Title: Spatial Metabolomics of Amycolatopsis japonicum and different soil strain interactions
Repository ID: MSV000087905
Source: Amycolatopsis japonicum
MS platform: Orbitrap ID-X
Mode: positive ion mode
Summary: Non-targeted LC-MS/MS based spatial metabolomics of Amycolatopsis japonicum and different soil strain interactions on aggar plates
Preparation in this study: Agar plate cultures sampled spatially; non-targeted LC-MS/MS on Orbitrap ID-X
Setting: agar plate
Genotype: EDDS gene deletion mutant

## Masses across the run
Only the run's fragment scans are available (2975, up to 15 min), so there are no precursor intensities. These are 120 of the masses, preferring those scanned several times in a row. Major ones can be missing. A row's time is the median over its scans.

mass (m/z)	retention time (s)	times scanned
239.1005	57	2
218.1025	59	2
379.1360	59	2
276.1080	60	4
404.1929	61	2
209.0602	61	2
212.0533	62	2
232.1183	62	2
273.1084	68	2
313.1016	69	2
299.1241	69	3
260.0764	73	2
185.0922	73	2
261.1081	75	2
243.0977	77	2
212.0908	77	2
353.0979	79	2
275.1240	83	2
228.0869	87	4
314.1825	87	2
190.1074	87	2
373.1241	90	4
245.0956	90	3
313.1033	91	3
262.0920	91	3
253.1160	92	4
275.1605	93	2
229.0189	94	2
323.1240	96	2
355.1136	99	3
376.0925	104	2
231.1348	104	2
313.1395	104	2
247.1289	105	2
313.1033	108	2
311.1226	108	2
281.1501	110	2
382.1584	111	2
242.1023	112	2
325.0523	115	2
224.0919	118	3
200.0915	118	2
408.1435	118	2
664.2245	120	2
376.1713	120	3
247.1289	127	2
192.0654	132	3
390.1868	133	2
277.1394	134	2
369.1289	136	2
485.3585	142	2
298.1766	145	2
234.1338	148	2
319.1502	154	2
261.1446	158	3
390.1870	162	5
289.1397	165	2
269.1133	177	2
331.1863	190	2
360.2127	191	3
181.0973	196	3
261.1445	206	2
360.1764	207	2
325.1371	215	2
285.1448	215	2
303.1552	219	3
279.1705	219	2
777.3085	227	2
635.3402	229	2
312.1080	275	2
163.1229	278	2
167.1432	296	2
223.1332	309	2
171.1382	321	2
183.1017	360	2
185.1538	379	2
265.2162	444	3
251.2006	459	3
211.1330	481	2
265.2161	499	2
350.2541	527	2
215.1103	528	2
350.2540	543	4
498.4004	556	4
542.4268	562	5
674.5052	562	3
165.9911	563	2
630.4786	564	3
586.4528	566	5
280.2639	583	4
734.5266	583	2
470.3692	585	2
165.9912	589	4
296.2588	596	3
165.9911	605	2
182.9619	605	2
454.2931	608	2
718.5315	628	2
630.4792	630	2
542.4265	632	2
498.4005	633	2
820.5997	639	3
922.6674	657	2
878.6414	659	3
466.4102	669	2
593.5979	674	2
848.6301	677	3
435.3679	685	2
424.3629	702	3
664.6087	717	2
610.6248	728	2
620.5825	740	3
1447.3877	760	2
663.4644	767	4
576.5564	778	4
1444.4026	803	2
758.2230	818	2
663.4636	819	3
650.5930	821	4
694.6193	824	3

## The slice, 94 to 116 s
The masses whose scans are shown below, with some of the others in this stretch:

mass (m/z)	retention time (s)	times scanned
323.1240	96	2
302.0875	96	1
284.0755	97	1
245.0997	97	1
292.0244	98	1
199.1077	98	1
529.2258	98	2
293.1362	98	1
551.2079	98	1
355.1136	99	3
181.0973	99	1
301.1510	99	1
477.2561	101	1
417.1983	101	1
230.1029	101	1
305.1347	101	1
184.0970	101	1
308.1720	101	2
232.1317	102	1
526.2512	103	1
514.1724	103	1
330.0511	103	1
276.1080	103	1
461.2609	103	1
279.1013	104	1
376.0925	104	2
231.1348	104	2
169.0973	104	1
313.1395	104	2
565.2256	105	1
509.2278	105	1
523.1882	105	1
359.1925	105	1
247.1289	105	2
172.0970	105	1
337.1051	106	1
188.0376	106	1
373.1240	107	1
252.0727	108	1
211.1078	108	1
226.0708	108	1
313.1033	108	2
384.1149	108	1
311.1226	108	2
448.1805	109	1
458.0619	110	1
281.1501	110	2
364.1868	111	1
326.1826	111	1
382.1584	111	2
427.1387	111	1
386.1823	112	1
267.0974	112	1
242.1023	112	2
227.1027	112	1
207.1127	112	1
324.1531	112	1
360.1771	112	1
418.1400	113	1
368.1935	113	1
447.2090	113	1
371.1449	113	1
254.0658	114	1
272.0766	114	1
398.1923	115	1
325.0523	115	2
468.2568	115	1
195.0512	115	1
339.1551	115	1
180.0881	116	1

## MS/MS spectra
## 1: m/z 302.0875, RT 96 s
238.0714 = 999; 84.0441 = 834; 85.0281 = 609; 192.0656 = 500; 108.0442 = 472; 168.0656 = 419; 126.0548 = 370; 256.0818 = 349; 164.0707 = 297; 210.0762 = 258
Ion C12H16NO8+, likely [M+H]+ of C12H15NO8; structure open. Class: Carboxylic acids and derivatives.
Fragment ions:
- 84.0441 = C4H6NO+
- 85.0281 = C4H5O2+
- 108.0442 = C6H6NO+ loss of C6H10O7
- 126.0548 = C6H8NO2+ loss of C6H8O6
- 164.0707 = C9H10NO2+ loss of C3H6O6
- 168.0656 = C8H10NO3+ loss of C4H6O5
- 192.0656 = C10H10NO3+ loss of C2H6O5
- 210.0762 = C10H12NO4+ loss of C2H4O4
- 238.0714 = C11H12NO5+ loss of CH2O2 + H2O
- 256.0818 = C11H14NO6+ loss of CH2O2

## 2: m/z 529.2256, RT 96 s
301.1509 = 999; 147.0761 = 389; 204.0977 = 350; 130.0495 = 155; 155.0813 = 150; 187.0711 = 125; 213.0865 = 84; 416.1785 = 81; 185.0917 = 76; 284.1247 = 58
Ion C21H33N6O10+, likely [M+H]+ of C21H32N6O10; structure open. Class: Polypeptides.
Ranked candidates for C21H32N6O10 [M+H]+:
- CC(=O)NC(C)C(=O)NC(CC(=O)O)C(=O)N1CCCC1C(=O)NCC(=O)NC(CCC(N)=O)C(=O)O (in silico) (0.22)
- not listed (0.78)
Fragment ions:
- 130.0495 = C5H8NO3+
- 147.0761 = C5H11N2O3+
- 155.0813 = C7H11N2O2+
- 185.0917 = C8H13N2O3+
- 187.0711 = C7H11N2O4+
- 204.0977 = C7H14N3O4+
- 213.0865 = C9H13N2O4+
- 301.1509 = C12H21N4O5+

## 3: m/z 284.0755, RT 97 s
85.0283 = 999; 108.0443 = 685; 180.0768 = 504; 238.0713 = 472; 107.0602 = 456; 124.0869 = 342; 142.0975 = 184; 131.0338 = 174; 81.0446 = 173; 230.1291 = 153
Composition C10H15NNaO7+; not identified further. Another ion of the same compound would help confirm this.

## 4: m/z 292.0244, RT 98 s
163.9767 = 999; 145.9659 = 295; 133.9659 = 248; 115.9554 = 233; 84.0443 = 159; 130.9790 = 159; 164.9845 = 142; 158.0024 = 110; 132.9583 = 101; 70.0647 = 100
Likely inorganic or metal-containing ion.

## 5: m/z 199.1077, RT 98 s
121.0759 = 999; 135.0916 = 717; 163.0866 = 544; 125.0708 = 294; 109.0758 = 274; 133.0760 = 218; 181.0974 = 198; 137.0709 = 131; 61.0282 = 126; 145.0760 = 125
Ion C9H15N2O3+, likely [M+H]+ of C9H14N2O3; structure open. Class: Diazines.
Ranked candidates for C9H14N2O3 [M+H]+:
- 4-(6-methylpyrazin-2-yl)butane-1,2,3-triol, Cc1cncc(CC(O)C(O)CO)n1 (0.16)
- 2-Methyl-3-(2',3',4'-trihydroxybutyl)pyrazine, Cc1nccnc1CC(O)C(O)CO (0.13)
- not listed (0.71)
Fragment ions:
- 61.0282 = C2H5O2+ loss of C7H10N2O
- 109.0758 = C6H9N2+ loss of C3H6O3
- 121.0759 = C7H9N2+ loss of C2H6O3
- 125.0708 = C6H9N2O+ loss of C3H6O2
- 133.0760 = C8H9N2+
- 135.0916 = C8H11N2+ loss of CH2O2 + H2O
- 137.0709 = C7H9N2O+ loss of C2H6O2
- 145.0760 = C9H9N2+ loss of 3 H2O
- 163.0866 = C9H11N2O+ loss of 2 H2O
- 181.0974 = C9H13N2O2+ loss of H2O

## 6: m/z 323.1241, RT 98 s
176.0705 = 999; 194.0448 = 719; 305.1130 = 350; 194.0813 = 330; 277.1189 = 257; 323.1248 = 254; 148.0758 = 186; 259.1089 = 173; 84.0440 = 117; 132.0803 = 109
Composition C15H19N2O6+; not identified further. Class: Carboxylic acids and derivatives.
Fragment ions:
- 84.0440 = C4H6NO+
- 132.0803 = C9H10N+ loss of C6H9NO6
- 148.0758 = C9H10NO+ loss of C6H9NO5
- 176.0705 = C10H10NO2+ loss of C5H9NO4
- 194.0448 = C9H8NO4+ loss of C6H11NO2
- 194.0813 = C10H12NO3+ loss of C5H7NO3
- 277.1189 = C14H17N2O4+ loss of CH2O2
- 305.1130 = C15H17N2O5+ loss of H2O
- 323.1248 = C15H19N2O6+ precursor

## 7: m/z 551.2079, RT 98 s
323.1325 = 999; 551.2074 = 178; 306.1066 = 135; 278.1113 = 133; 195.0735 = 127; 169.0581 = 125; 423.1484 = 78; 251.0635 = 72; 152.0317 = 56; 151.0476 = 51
Comes out with scan 2, and the two masses fit one molecule, C21H32N6O10, as [M+H]+ there and [M+Na]+ here. That would make the ion C21H32N6NaO10+.
Fragment ions:
- 151.0476 = C5H8N2NaO2+
- 152.0317 = C5H7NNaO3+
- 169.0581 = C5H10N2NaO3+
- 195.0735 = C7H12N2NaO3+
- 251.0635 = C9H12N2NaO5+
- 278.1113 = C11H17N3NaO4+
- 423.1484 = C16H24N4NaO8+ loss of C5H8N2O2
- 551.2074 = C21H32N6NaO10+ precursor

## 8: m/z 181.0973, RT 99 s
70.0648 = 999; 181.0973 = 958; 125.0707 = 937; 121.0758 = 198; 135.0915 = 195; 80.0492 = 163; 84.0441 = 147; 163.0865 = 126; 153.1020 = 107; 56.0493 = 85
Appears at about the same time as scan 5, and the two masses fit one molecule, C9H14N2O3, as [M+H]+ there and [M+H-H2O]+ here. That would make the ion C9H13N2O2+.
Fragment ions:
- 56.0493 = C3H6N+ loss of C6H7NO2
- 70.0648 = C4H8N+ loss of C5H5NO2
- 80.0492 = C5H6N+ loss of C4H7NO2
- 84.0441 = C4H6NO+ loss of C5H7NO
- 121.0758 = C7H9N2+ loss of C2H4O2
- 125.0707 = C6H9N2O+ loss of C3H4O
- 135.0915 = C8H11N2+ loss of CH2O2
- 153.1020 = C8H13N2O+ loss of CO
- 163.0865 = C9H11N2O+ loss of H2O
- 181.0973 = C9H13N2O2+ precursor

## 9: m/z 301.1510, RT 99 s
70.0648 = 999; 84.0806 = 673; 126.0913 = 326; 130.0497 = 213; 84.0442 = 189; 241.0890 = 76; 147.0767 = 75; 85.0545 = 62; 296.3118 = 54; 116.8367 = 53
[M+H]+ of C12H20N4O5; a weak lead is Pro-Gly-Gln, NC(=O)CCC(NC(=O)CNC(=O)C1CCCN1)C(=O)O or something close to it. Class: Polypeptides.
Ranked candidates for C12H20N4O5 [M+H]+:
- Pro-Gly-Gln, NC(=O)CCC(NC(=O)CNC(=O)C1CCCN1)C(=O)O (0.46)
- not listed (0.54)
Fragment ions:
- 70.0648 = C4H8N+
- 84.0442 = C4H6NO+
- 84.0806 = C5H10N+
- 126.0913 = C7H12NO+ loss of C5H9N3O4
- 130.0497 = C5H8NO3+ loss of C7H13N3O2
- 147.0767 = C5H11N2O3+ loss of C7H10N2O2

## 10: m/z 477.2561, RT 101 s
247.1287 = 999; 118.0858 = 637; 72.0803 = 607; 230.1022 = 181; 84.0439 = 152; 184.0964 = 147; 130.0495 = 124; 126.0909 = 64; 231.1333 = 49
By mass alone: 130.0495 C5H8NO3+, 126.0909 C7H12NO+, 118.0858 C5H12NO2+, 84.0439 C4H6NO+, 72.0803 C4H10N+. Possible markers: 84.0439 (glutamate or glutamine fragment). Formula candidates: C20H37N4O9+ 0.18.

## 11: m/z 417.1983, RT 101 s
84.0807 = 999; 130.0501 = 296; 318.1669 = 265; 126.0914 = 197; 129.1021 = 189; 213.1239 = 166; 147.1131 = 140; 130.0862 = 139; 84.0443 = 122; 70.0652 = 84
Ion C17H29N4O8+, likely [M+H]+ of C17H28N4O8; structure open.
Fragment ions:
- 70.0652 = C4H8N+
- 84.0443 = C4H6NO+
- 84.0807 = C5H10N+
- 126.0914 = C7H12NO+
- 129.1021 = C6H13N2O+
- 130.0501 = C5H8NO3+
- 130.0862 = C6H12NO2+
- 147.1131 = C6H15N2O2+
- 213.1239 = C10H17N2O3+

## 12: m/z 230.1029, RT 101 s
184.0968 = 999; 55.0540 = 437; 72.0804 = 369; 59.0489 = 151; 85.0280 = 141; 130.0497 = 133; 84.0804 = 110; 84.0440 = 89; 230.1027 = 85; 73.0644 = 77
Composition C10H16NO5+; not identified further. Class: Carboxylic acids and derivatives.
Fragment ions:
- 55.0540 = C4H7+ loss of C6H9NO5
- 59.0489 = C3H7O+ loss of C7H9NO4
- 72.0804 = C4H10N+ loss of C6H6O5
- 73.0644 = C4H9O+ loss of C6H7NO4
- 84.0440 = C4H6NO+ loss of C6H10O4
- 84.0804 = C5H10N+ loss of C5H6O5
- 85.0280 = C4H5O2+ loss of C6H11NO3
- 130.0497 = C5H8NO3+ loss of C5H8O2
- 184.0968 = C9H14NO3+ loss of CH2O2
- 230.1027 = C10H16NO5+ precursor

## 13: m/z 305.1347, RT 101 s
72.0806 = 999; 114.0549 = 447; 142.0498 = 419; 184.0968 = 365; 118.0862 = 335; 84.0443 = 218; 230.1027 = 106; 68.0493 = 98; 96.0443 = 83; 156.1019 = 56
Ion C12H21N2O7+, likely [M+H]+ of C12H20N2O7; structure open. Class: Carboxylic acids and derivatives.
Ranked candidates for C12H20N2O7 [M+H]+:
- CC(C)C(NC(=O)CCC(NCC(=O)O)C(=O)O)C(=O)O (in silico) (0.09)
- CC(C)C(NC(=O)CNC(CCC(=O)O)C(=O)O)C(=O)O (0.04)
- not listed (0.87)
Fragment ions:
- 68.0493 = C4H6N+
- 72.0806 = C4H10N+
- 84.0443 = C4H6NO+
- 96.0443 = C5H6NO+
- 114.0549 = C5H8NO2+ loss of C7H13NO5
- 118.0862 = C5H12NO2+ loss of C7H9NO5
- 142.0498 = C6H8NO3+ loss of C6H13NO4
- 156.1019 = C8H14NO2+ loss of C4H7NO5
- 184.0968 = C9H14NO3+ loss of C3H7NO4
- 230.1027 = C10H16NO5+ loss of C2H5NO2

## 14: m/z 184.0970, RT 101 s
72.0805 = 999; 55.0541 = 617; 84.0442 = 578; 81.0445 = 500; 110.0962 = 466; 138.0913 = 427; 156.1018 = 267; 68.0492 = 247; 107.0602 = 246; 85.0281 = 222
Composition C9H14NO3+; not identified further. Possibly formed in the source.
Fragment ions:
- 55.0541 = C4H7+ loss of C5H7NO3
- 68.0492 = C4H6N+ loss of C5H8O3
- 72.0805 = C4H10N+ loss of C5H4O3
- 84.0442 = C4H6NO+ loss of C5H8O2
- 85.0281 = C4H5O2+ loss of C5H9NO
- 110.0962 = C7H12N+ loss of C2H2O3
- 138.0913 = C8H12NO+ loss of CH2O2
- 156.1018 = C8H14NO2+ loss of CO

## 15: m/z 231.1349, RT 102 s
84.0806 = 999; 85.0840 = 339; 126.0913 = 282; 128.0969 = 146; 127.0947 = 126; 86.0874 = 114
[M+H]+ of C10H18N2O4, probably N,N'-Diacetyl-lysine, CC(=O)NCCCCC(NC(C)=O)C(=O)O.
Ranked candidates for C10H18N2O4 [M+H]+:
- N,N'-Diacetyl-lysine, CC(=O)NCCCCC(NC(C)=O)C(=O)O (0.75)
- not listed (0.25)
Fragment ions:
- 84.0806 = C5H10N+ loss of C5H9NO4
- 126.0913 = C7H12NO+ loss of C3H7NO3

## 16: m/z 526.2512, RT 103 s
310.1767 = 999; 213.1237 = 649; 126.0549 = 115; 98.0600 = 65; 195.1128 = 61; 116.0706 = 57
Ion C23H36N5O9+, likely [M+H]+ of C23H35N5O9; structure open. Class: Polypeptides.
Ranked candidates for C23H35N5O9 [M+H]+:
- CC(O)C(NC(=O)C(N)CC(=O)O)C(=O)N1CCCC1C(=O)N1CCCC1C(=O)N1CCCC1C(=O)O (in silico) (0.07)
- NC(CCC(=O)O)C(=O)NC(CO)C(=O)N1CCCC1C(=O)N1CCCC1C(=O)N1CCCC1C(=O)O (0.03)
- NC(CO)C(=O)NC(CCC(=O)O)C(=O)N1CCCC1C(=O)N1CCCC1C(=O)N1CCCC1C(=O)O (in silico) (0.03)
- not listed (0.87)
Fragment ions:
- 98.0600 = C5H8NO+
- 116.0706 = C5H10NO2+
- 126.0549 = C6H8NO2+
- 195.1128 = C10H15N2O2+
- 213.1237 = C10H17N2O3+

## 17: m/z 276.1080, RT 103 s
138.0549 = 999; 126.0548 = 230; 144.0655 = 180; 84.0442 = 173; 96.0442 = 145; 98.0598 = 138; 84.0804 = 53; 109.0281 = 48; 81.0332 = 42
Composition C11H18NO7+; not identified further. Class: Organooxygen compounds.
Fragment ions:
- 81.0332 = C5H5O+ loss of C6H13NO6
- 84.0442 = C4H6NO+ loss of C7H12O6
- 84.0804 = C5H10N+ loss of C6H8O7
- 96.0442 = C5H6NO+ loss of C6H12O6
- 98.0598 = C5H8NO+ loss of C6H10O6
- 109.0281 = C6H5O2+ loss of C5H13NO5
- 126.0548 = C6H8NO2+ loss of C5H10O5
- 138.0549 = C7H8NO2+ loss of C4H10O5
- 144.0655 = C6H10NO3+ loss of C5H8O4

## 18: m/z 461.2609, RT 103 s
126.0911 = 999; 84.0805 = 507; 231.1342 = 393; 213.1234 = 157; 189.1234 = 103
Appears at about the same time as scan 15, and the two masses fit one molecule, C10H18N2O4, as [M+H]+ there and [2M+H]+ here. That would make the ion C20H37N4O8+.
Fragment ions:
- 84.0805 = C5H10N+
- 126.0911 = C7H12NO+
- 189.1234 = C8H17N2O3+
- 213.1234 = C10H17N2O3+
- 231.1342 = C10H19N2O4+

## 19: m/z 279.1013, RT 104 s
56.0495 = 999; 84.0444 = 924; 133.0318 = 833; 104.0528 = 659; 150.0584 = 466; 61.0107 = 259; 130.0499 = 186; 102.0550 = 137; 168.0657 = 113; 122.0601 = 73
Putatively gamma-Glutamylmethionine (C10H18N2O5S, [M+H]+): OC(CCC(N)C(=O)O)=NC(CCSC)C(=O)O.
Fragment ions:
- 56.0495 = C3H6N+
- 61.0107 = C2H5S+
- 84.0444 = C4H6NO+ loss of C6H13NO4S
- 102.0550 = C4H8NO2+ from *CCC(N)C(=O)O
- 104.0528 = C4H10NS+ loss of C6H9NO5
- 122.0601 = C7H8NO+
- 130.0499 = C5H8NO3+ loss of C5H11NO2S
- 133.0318 = C5H9O2S+ from *C(CCSC)C(=O)O
- 150.0584 = C5H12NO2S+ loss of C5H7NO3
- 168.0657 = C8H10NO3+

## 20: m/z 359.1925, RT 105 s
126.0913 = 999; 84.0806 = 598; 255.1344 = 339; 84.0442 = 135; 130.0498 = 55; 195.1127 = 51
Ion C15H27N4O6+, likely [M+H]+ of C15H26N4O6; structure open. Class: Carboxylic acids and derivatives.
Fragment ions:
- 84.0442 = C4H6NO+
- 84.0806 = C5H10N+
- 126.0913 = C7H12NO+
- 130.0498 = C5H8NO3+
- 195.1127 = C10H15N2O2+ loss of C5H12N2O4
- 255.1344 = C12H19N2O4+ loss of C3H8N2O2

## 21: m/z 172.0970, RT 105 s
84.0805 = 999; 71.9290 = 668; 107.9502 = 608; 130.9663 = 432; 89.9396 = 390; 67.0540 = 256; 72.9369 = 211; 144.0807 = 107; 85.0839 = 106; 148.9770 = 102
Best ion formula, uncertain: C8H14NO3+. Some main peaks are unassigned, so the spectrum may be mixed.

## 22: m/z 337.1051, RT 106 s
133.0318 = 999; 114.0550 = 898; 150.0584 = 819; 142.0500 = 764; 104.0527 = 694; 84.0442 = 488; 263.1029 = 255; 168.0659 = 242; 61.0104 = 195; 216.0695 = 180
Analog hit: gamma-Glutamylmethionine | CSCCC(N=C(O)CCC(N)C(=O)O)C(=O)O | [M+H]+ | delta +58.0055 | +C2H2O2. Ion C12H21N2O7S+, neutral C12H20N2O7S. The formula is firmer than the structure.
Fragment ions:
- 61.0104 = C2H5S+
- 84.0442 = C4H6NO+
- 104.0527 = C4H10NS+
- 114.0550 = C5H8NO2+
- 133.0318 = C5H9O2S+
- 142.0500 = C6H8NO3+ loss of C6H13NO4S
- 150.0584 = C5H12NO2S+ loss of C7H9NO5
- 168.0659 = C8H10NO3+ loss of C4H11NO4S
- 216.0695 = C9H14NO3S+ loss of C3H7NO4

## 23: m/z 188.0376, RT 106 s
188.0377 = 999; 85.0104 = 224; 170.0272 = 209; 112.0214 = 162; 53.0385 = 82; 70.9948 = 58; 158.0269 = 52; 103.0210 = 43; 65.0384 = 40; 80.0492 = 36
Ion C7H10NO3S+, likely [M+H]+ of C7H9NO3S; structure open.
Ranked candidates for C7H9NO3S [M+H]+:
- 5-(2-hydroxyethyl)-4-methyl-1,3-thiazole-2-carboxylic acid, Cc1nc(C(=O)O)sc1CCO (0.20)
- not listed (0.80)
Fragment ions:
- 53.0385 = C4H5+ loss of C3H5NO3S
- 65.0384 = C5H5+ loss of C2H5NO3S
- 70.9948 = C3H3S+ loss of C4H7NO3
- 80.0492 = C5H6N+ loss of C2H4O3S
- 85.0104 = C4H5S+ loss of C3H5NO3
- 103.0210 = C4H7OS+ loss of C3H3NO2
- 112.0214 = C5H6NS+ loss of C2H4O3
- 158.0269 = C6H8NO2S+ loss of CH2O
- 170.0272 = C7H8NO2S+ loss of H2O
- 188.0377 = C7H10NO3S+ precursor

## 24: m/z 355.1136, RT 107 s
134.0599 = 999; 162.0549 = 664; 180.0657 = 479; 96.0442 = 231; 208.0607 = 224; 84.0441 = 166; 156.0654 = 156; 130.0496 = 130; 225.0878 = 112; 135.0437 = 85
Best ion formula, uncertain: C15H19N2O8+.
Fragment ions:
- 84.0441 = C4H6NO+
- 96.0442 = C5H6NO+
- 130.0496 = C5H8NO3+
- 134.0599 = C8H8NO+
- 135.0437 = C8H7O2+
- 156.0654 = C7H10NO3+ loss of C8H9NO5
- 162.0549 = C9H8NO2+ loss of C6H11NO6
- 180.0657 = C9H10NO3+ loss of C6H9NO5
- 208.0607 = C10H10NO4+ loss of C5H9NO4

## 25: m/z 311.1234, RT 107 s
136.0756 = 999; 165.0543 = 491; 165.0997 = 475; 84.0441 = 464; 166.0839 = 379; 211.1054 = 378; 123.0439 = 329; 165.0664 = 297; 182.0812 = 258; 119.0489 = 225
[M+H]+ of C14H18N2O6. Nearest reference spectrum Glutamyltyrosine, C(=O)(CCC(N)C(=O)O)NC(Cc1ccc(O)cc1)C(=O)O; the fit is partial, so an isomer is as likely.
Fragment ions:
- 84.0441 = C4H6NO+
- 119.0489 = C8H7O+ loss of C6H12N2O5
- 123.0439 = C7H7O2+ loss of C7H12N2O4
- 136.0756 = C8H10NO+ loss of C6H9NO5
- 165.0543 = C9H9O3+ loss of C5H10N2O3
- 182.0812 = C9H12NO3+ loss of C5H7NO3

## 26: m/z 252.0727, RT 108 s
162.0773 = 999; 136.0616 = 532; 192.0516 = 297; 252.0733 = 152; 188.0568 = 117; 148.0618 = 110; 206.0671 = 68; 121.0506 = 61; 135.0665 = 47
Composition C9H10N5O4+; not identified further. Class: Carboxylic acids and derivatives.
Fragment ions:
- 121.0506 = C5H5N4+ loss of C4H5NO4
- 135.0665 = C6H7N4+ loss of C3H3NO4
- 136.0616 = C5H6N5+ loss of C4H4O4
- 148.0618 = C6H6N5+ loss of C3H4O4
- 162.0773 = C7H8N5+ loss of C2H2O4
- 188.0568 = C8H6N5O+ loss of CH2O2 + H2O
- 192.0516 = C7H6N5O2+ loss of C2H4O2
- 206.0671 = C8H8N5O2+ loss of CH2O2
- 252.0733 = C9H10N5O4+ precursor

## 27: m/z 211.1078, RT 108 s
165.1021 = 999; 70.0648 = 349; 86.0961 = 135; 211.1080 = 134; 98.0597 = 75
Composition C10H15N2O3+; not identified further. Class: Carboxylic acids and derivatives.
Fragment ions:
- 70.0648 = C4H8N+ loss of C6H7NO3
- 86.0961 = C5H12N+ loss of C5H3NO3
- 98.0597 = C5H8NO+ loss of C5H7NO2
- 165.1021 = C9H13N2O+ loss of CH2O2
- 211.1080 = C10H15N2O3+ precursor

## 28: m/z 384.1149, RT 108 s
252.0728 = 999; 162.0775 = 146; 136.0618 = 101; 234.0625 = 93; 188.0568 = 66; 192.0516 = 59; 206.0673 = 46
Putatively S-N6-succinyladenosine (C14H17N5O8, [M+H]+): c12ncn(C3OC(CO)C(O)C3O)c1ncnc2NC(CC(=O)O)C(=O)O.
Fragment ions:
- 136.0618 = C5H6N5+ protonated adenine
- 162.0775 = C7H8N5+
- 188.0568 = C8H6N5O+ loss of C6H12O7
- 192.0516 = C7H6N5O2+ loss of C7H12O6
- 206.0673 = C8H8N5O2+ loss of C6H10O6
- 234.0625 = C9H8N5O3+ loss of C5H10O5
- 252.0728 = C9H10N5O4+ from *n1cnc2c(NC(CC(=O)O)C(=O)O)ncnc21

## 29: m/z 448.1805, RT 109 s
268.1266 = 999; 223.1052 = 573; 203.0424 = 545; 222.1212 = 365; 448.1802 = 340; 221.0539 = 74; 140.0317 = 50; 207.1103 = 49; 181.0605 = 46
Best ion formula, uncertain: C18H27N5NaO7+. Another ion of the same compound would help confirm this.
Fragment ions:
- 140.0317 = C4H7NNaO3+
- 181.0605 = C8H9N2O3+
- 203.0424 = C8H8N2NaO3+
- 207.1103 = C9H16N2NaO2+
- 222.1212 = C9H17N3NaO2+
- 223.1052 = C9H16N2NaO3+
- 268.1266 = C10H19N3NaO4+ loss of C8H8N2O3
- 448.1802 = C18H27N5NaO7+ precursor

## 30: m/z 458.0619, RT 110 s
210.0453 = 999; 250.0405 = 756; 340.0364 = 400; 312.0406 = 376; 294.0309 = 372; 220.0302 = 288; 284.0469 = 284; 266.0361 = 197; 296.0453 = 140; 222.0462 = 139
Unassigned.

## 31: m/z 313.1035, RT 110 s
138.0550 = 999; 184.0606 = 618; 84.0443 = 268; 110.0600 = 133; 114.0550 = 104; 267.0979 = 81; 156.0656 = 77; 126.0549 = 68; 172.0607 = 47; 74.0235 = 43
Composition C13H17N2O7+; not identified further. Class: Carboxylic acids and derivatives.
Fragment ions:
- 74.0235 = C2H4NO2+
- 84.0443 = C4H6NO+
- 110.0600 = C6H8NO+
- 114.0550 = C5H8NO2+ loss of C8H9NO5
- 126.0549 = C6H8NO2+ loss of C7H9NO5
- 138.0550 = C7H8NO2+ loss of C6H9NO5
- 156.0656 = C7H10NO3+ loss of C6H7NO4
- 172.0607 = C7H10NO4+ loss of C6H7NO3
- 184.0606 = C8H10NO4+ loss of C5H7NO3
- 267.0979 = C12H15N2O5+ loss of CH2O2

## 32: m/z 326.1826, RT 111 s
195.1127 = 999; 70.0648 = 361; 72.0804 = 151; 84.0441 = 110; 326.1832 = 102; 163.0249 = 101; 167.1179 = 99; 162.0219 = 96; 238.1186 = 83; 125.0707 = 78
Ion C14H24N5O4+, likely [M+H]+ of C14H23N5O4; structure open. Class: Carboxylic acids and derivatives.
Fragment ions:
- 70.0648 = C4H8N+
- 72.0804 = C4H10N+
- 84.0441 = C4H6NO+
- 125.0707 = C6H9N2O+
- 167.1179 = C9H15N2O+ loss of C5H9N3O3
- 195.1127 = C10H15N2O2+ loss of C4H9N3O2
- 238.1186 = C11H16N3O3+ loss of C3H8N2O
- 326.1832 = C14H24N5O4+ precursor

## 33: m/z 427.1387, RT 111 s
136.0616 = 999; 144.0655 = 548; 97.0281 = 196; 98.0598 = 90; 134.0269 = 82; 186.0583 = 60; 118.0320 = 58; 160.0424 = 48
Ion C16H23N6O6S+, likely [M+H]+ of C16H22N6O6S; structure open. Class: 5'-deoxyribonucleosides.
Ranked candidates for C16H22N6O6S [M+H]+:
- CC(=O)NC(CCSCC1OC(n2cnc3c(N)ncnc32)C(O)C1O)C(=O)O (in silico) (0.21)
- not listed (0.79)
Fragment ions:
- 97.0281 = C5H5O2+
- 98.0598 = C5H8NO+
- 118.0320 = C4H8NOS+
- 134.0269 = C4H8NO2S+
- 136.0616 = C5H6N5+
- 144.0655 = C6H10NO3+
- 160.0424 = C6H10NO2S+
- 186.0583 = C8H12NO2S+

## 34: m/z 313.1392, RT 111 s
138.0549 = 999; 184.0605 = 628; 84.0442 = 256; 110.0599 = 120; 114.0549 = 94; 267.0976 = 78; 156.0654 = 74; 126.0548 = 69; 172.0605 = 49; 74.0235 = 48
Composition C14H21N2O6+; not identified further.
Fragment ions:
- 74.0235 = C2H4NO2+
- 84.0442 = C4H6NO+
- 110.0599 = C6H8NO+
- 114.0549 = C5H8NO2+ loss of C9H13NO4
- 126.0548 = C6H8NO2+ loss of C8H13NO4
- 138.0549 = C7H8NO2+ loss of C7H13NO4
- 156.0654 = C7H10NO3+ loss of C7H11NO3
- 172.0605 = C7H10NO4+ loss of C7H11NO2
- 184.0605 = C8H10NO4+ loss of C6H11NO2
- 267.0976 = C12H15N2O5+ loss of C2H6O

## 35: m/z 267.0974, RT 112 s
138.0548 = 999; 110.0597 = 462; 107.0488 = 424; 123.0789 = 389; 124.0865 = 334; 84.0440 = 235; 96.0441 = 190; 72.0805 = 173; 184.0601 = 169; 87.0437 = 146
Composition C12H15N2O5+; not identified further. Another ion of the same compound would help confirm this.
Fragment ions:
- 72.0805 = C4H10N+ loss of C8H5NO5
- 84.0440 = C4H6NO+ loss of C8H9NO4
- 87.0437 = C4H7O2+ loss of C8H8N2O3
- 96.0441 = C5H6NO+ loss of C7H9NO4
- 107.0488 = C7H7O+ loss of C5H8N2O4
- 110.0597 = C6H8NO+ loss of C6H7NO4
- 138.0548 = C7H8NO2+ loss of C5H7NO3
- 184.0601 = C8H10NO4+ loss of C4H5NO

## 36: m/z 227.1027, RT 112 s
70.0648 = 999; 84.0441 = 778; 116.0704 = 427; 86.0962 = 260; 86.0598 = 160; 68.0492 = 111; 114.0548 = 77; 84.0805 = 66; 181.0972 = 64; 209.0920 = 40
C10H14N2O4, [M+H]+: PyroGlu-Pro or an isomer (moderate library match). O=C1CCC(C(=O)N2CCCC2C(=O)O)N1. Class: Organic acids and derivatives > Carboxylic acids and derivatives.
Fragment ions:
- 70.0648 = C4H8N+ loss of C6H7NO4
- 84.0441 = C4H6NO+ loss of C6H9NO3
- 84.0805 = C5H10N+ loss of C5H5NO4
- 86.0598 = C4H8NO+ loss of C6H7NO3
- 86.0962 = C5H12N+ loss of C5H3NO4
- 116.0704 = C5H10NO2+ loss of C5H5NO2
- 181.0972 = C9H13N2O2+ loss of CH2O2
- 209.0920 = C10H13N2O3+ loss of H2O

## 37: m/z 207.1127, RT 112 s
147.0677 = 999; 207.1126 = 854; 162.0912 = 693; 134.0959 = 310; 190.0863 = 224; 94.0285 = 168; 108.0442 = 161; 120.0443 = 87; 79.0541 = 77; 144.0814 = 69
Composition C11H15N2O2+; not identified further.
Fragment ions:
- 79.0541 = C6H7+ loss of C5H8N2O2
- 94.0285 = C5H4NO+ loss of C6H11NO
- 108.0442 = C6H6NO+ loss of C5H9NO
- 120.0443 = C7H6NO+ loss of C4H9NO
- 134.0959 = C9H12N+ loss of C2H3NO2
- 144.0814 = C10H10N+ loss of CH5NO2
- 147.0677 = C9H9NO+•
- 162.0912 = C10H12NO+ loss of CH3NO
- 190.0863 = C11H12NO2+ loss of NH3
- 207.1126 = C11H15N2O2+ precursor

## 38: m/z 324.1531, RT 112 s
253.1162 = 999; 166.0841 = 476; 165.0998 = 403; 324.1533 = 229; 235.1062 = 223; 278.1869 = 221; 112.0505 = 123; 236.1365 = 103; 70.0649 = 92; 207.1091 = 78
Ion C13H23N3NaO5+, likely [M+Na]+ of C13H23N3O5; structure open.
Ranked candidates for C13H23N3O5 [M+Na]+:
- (Ac)2-Lys-Ala, CC(=O)NCCCCC(NC(C)=O)C(=O)NC(C)C(=O)O (0.15)
- not listed (0.85)
Fragment ions:
- 70.0649 = C4H8N+
- 112.0505 = C4H6N3O+
- 165.0998 = C7H14N2NaO+ loss of C6H9NO4
- 166.0841 = C7H13NNaO2+ loss of C6H10N2O3
- 236.1365 = C10H19N3NaO2+ loss of C3H4O3
- 253.1162 = C10H18N2NaO4+ loss of C3H5NO
- 324.1533 = C13H23N3NaO5+ precursor

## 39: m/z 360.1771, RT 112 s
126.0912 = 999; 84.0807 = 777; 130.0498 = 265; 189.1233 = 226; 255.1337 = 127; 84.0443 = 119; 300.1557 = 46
Ion C15H26N3O7+, likely [M+H]+ of C15H25N3O7; structure open. Class: Carboxylic acids and derivatives.
Ranked candidates for C15H25N3O7 [M+H]+:
- CC(=O)NCCCCC(NC(=O)CCC(NC(C)=O)C(=O)O)C(=O)O (in silico) (0.16)
- CC(=O)NC(CCCCNC(=O)CCC(NC(C)=O)C(=O)O)C(=O)O (in silico) (0.03)
- not listed (0.81)
Fragment ions:
- 84.0443 = C4H6NO+
- 84.0807 = C5H10N+
- 126.0912 = C7H12NO+
- 130.0498 = C5H8NO3+
- 189.1233 = C8H17N2O3+ loss of C7H9NO4
- 255.1337 = C12H19N2O4+ loss of C3H7NO3
- 300.1557 = C13H22N3O5+ loss of C2H4O2

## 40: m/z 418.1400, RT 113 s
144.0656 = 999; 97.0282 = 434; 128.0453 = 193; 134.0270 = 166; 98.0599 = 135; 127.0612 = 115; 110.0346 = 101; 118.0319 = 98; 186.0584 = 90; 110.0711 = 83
Ion C15H24N5O7S+, likely [M+H]+ of C15H23N5O7S; structure open.
Ranked candidates for C15H23N5O7S [M+H]+:
- CC(=O)NC(CCSCC1OC(n2cnc(C(N)=O)c2N)C(O)C1O)C(=O)O (in silico) (0.19)
- not listed (0.81)
Fragment ions:
- 97.0282 = C5H5O2+
- 98.0599 = C5H8NO+
- 110.0346 = C4H4N3O+
- 110.0711 = C5H8N3+
- 118.0319 = C4H8NOS+
- 127.0612 = C4H7N4O+
- 128.0453 = C4H6N3O2+
- 134.0270 = C4H8NO2S+
- 144.0656 = C6H10NO3+
- 186.0584 = C8H12NO2S+

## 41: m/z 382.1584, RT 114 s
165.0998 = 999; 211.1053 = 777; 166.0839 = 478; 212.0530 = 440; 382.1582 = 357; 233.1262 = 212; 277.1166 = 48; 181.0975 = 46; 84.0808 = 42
Comes out with scan 39, and together they fit one molecule, C15H25N3O7, as [M+H]+ there and [M+Na]+ here. The ion is then C15H25N3NaO7+.
Fragment ions:
- 84.0808 = C5H10N+
- 165.0998 = C7H14N2NaO+
- 166.0839 = C7H13NNaO2+
- 211.1053 = C8H16N2NaO3+ loss of C7H9NO4
- 212.0530 = C7H11NNaO5+ loss of C8H14N2O2
- 233.1262 = C11H18N2NaO2+ loss of C4H7NO5
- 382.1582 = C15H25N3NaO7+ precursor

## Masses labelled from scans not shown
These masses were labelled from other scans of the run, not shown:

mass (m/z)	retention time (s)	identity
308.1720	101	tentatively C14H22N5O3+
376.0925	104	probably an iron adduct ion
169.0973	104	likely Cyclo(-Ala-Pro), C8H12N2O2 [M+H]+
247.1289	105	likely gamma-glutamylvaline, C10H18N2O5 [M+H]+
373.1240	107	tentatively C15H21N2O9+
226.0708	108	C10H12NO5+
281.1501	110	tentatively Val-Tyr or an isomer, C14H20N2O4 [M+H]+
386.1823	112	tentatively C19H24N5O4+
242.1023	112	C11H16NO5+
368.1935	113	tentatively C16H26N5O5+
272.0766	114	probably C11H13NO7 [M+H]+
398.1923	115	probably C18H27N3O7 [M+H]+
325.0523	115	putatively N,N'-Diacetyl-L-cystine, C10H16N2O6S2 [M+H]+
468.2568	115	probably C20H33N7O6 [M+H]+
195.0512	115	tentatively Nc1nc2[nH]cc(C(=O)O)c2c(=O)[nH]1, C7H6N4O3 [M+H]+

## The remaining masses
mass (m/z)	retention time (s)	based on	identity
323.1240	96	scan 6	C15H19N2O6+
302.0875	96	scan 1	probably C12H15NO8 [M+H]+
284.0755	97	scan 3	probably C10H15NNaO7+
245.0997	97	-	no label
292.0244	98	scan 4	probably an inorganic or metal-containing ion
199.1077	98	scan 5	probably C9H14N2O3 [M+H]+
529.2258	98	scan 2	probably C21H32N6O10 [M+H]+
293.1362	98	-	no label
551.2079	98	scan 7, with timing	probably [M+Na]+ of the molecule that gives 529.2258 (C21H32N6O10)
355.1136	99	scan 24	tentatively C15H19N2O8+
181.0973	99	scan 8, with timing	probably [M+H-H2O]+ of the molecule that gives 199.1077 (C9H14N2O3)
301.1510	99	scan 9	tentatively Pro-Gly-Gln or an isomer, C12H20N4O5 [M+H]+
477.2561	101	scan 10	no label
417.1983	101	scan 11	probably C17H28N4O8 [M+H]+
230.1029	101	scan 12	C10H16NO5+
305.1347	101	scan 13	probably C12H20N2O7 [M+H]+
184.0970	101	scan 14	C9H14NO3+
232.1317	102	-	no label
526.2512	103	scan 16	probably C23H35N5O9 [M+H]+
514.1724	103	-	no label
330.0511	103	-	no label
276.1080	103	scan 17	C11H18NO7+
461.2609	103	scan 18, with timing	probably [2M+H]+ of the molecule that gives 231.1348 (likely N,N'-Diacetyl-lysine)
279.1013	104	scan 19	putatively gamma-Glutamylmethionine, C10H18N2O5S [M+H]+
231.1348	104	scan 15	likely N,N'-Diacetyl-lysine, C10H18N2O4 [M+H]+
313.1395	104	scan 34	C14H21N2O6+
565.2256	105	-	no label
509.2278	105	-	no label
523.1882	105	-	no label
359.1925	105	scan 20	probably C15H26N4O6 [M+H]+
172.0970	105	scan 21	tentatively C8H14NO3+ (the spectrum may be mixed)
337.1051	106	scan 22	probably C12H20N2O7S [M+H]+
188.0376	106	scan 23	probably C7H9NO3S [M+H]+
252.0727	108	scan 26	C9H10N5O4+
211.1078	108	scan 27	C10H15N2O3+
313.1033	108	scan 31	C13H17N2O7+
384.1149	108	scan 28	putatively S-N6-succinyladenosine, C14H17N5O8 [M+H]+
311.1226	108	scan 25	tentatively Glutamyltyrosine or an isomer, C14H18N2O6 [M+H]+
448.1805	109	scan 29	tentatively C18H27N5NaO7+
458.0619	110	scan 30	no label
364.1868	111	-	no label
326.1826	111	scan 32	probably C14H23N5O4 [M+H]+
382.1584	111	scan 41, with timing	probably [M+Na]+ of the molecule that gives 360.1771 (C15H25N3O7)
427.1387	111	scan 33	probably C16H22N6O6S [M+H]+
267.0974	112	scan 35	probably C12H15N2O5+
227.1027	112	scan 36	tentatively PyroGlu-Pro or an isomer, C10H14N2O4 [M+H]+
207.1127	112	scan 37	C11H15N2O2+
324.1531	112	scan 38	probably C13H23N3O5 [M+Na]+
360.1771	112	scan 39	probably C15H25N3O7 [M+H]+
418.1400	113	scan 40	probably C15H23N5O7S [M+H]+
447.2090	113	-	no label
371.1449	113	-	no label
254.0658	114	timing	probably [M+H-H2O]+ of the molecule that gives 272.0766 (C11H13NO7)
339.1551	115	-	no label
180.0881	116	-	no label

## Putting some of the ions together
- At 98 s, 2 masses probably come from one molecule, C9H14N2O3: 199.1077 [M+H]+ and 181.0973 [M+H-H2O]+.
- At 98 s, 2 masses probably come from one molecule, C21H32N6O10: 529.2258 [M+H]+ and 551.2079 [M+Na]+.
- At 104 s, 2 masses probably come from one molecule, likely N,N'-Diacetyl-lysine (C10H18N2O4): 231.1348 [M+H]+ and 461.2609 [2M+H]+.
- At 112 s, 2 masses probably come from one molecule, C15H25N3O7: 360.1771 [M+H]+ and 382.1584 [M+Na]+.
- At 114 s, 2 masses probably come from one molecule, C11H13NO7: 272.0766 [M+H]+ and 254.0658 [M+H-H2O]+.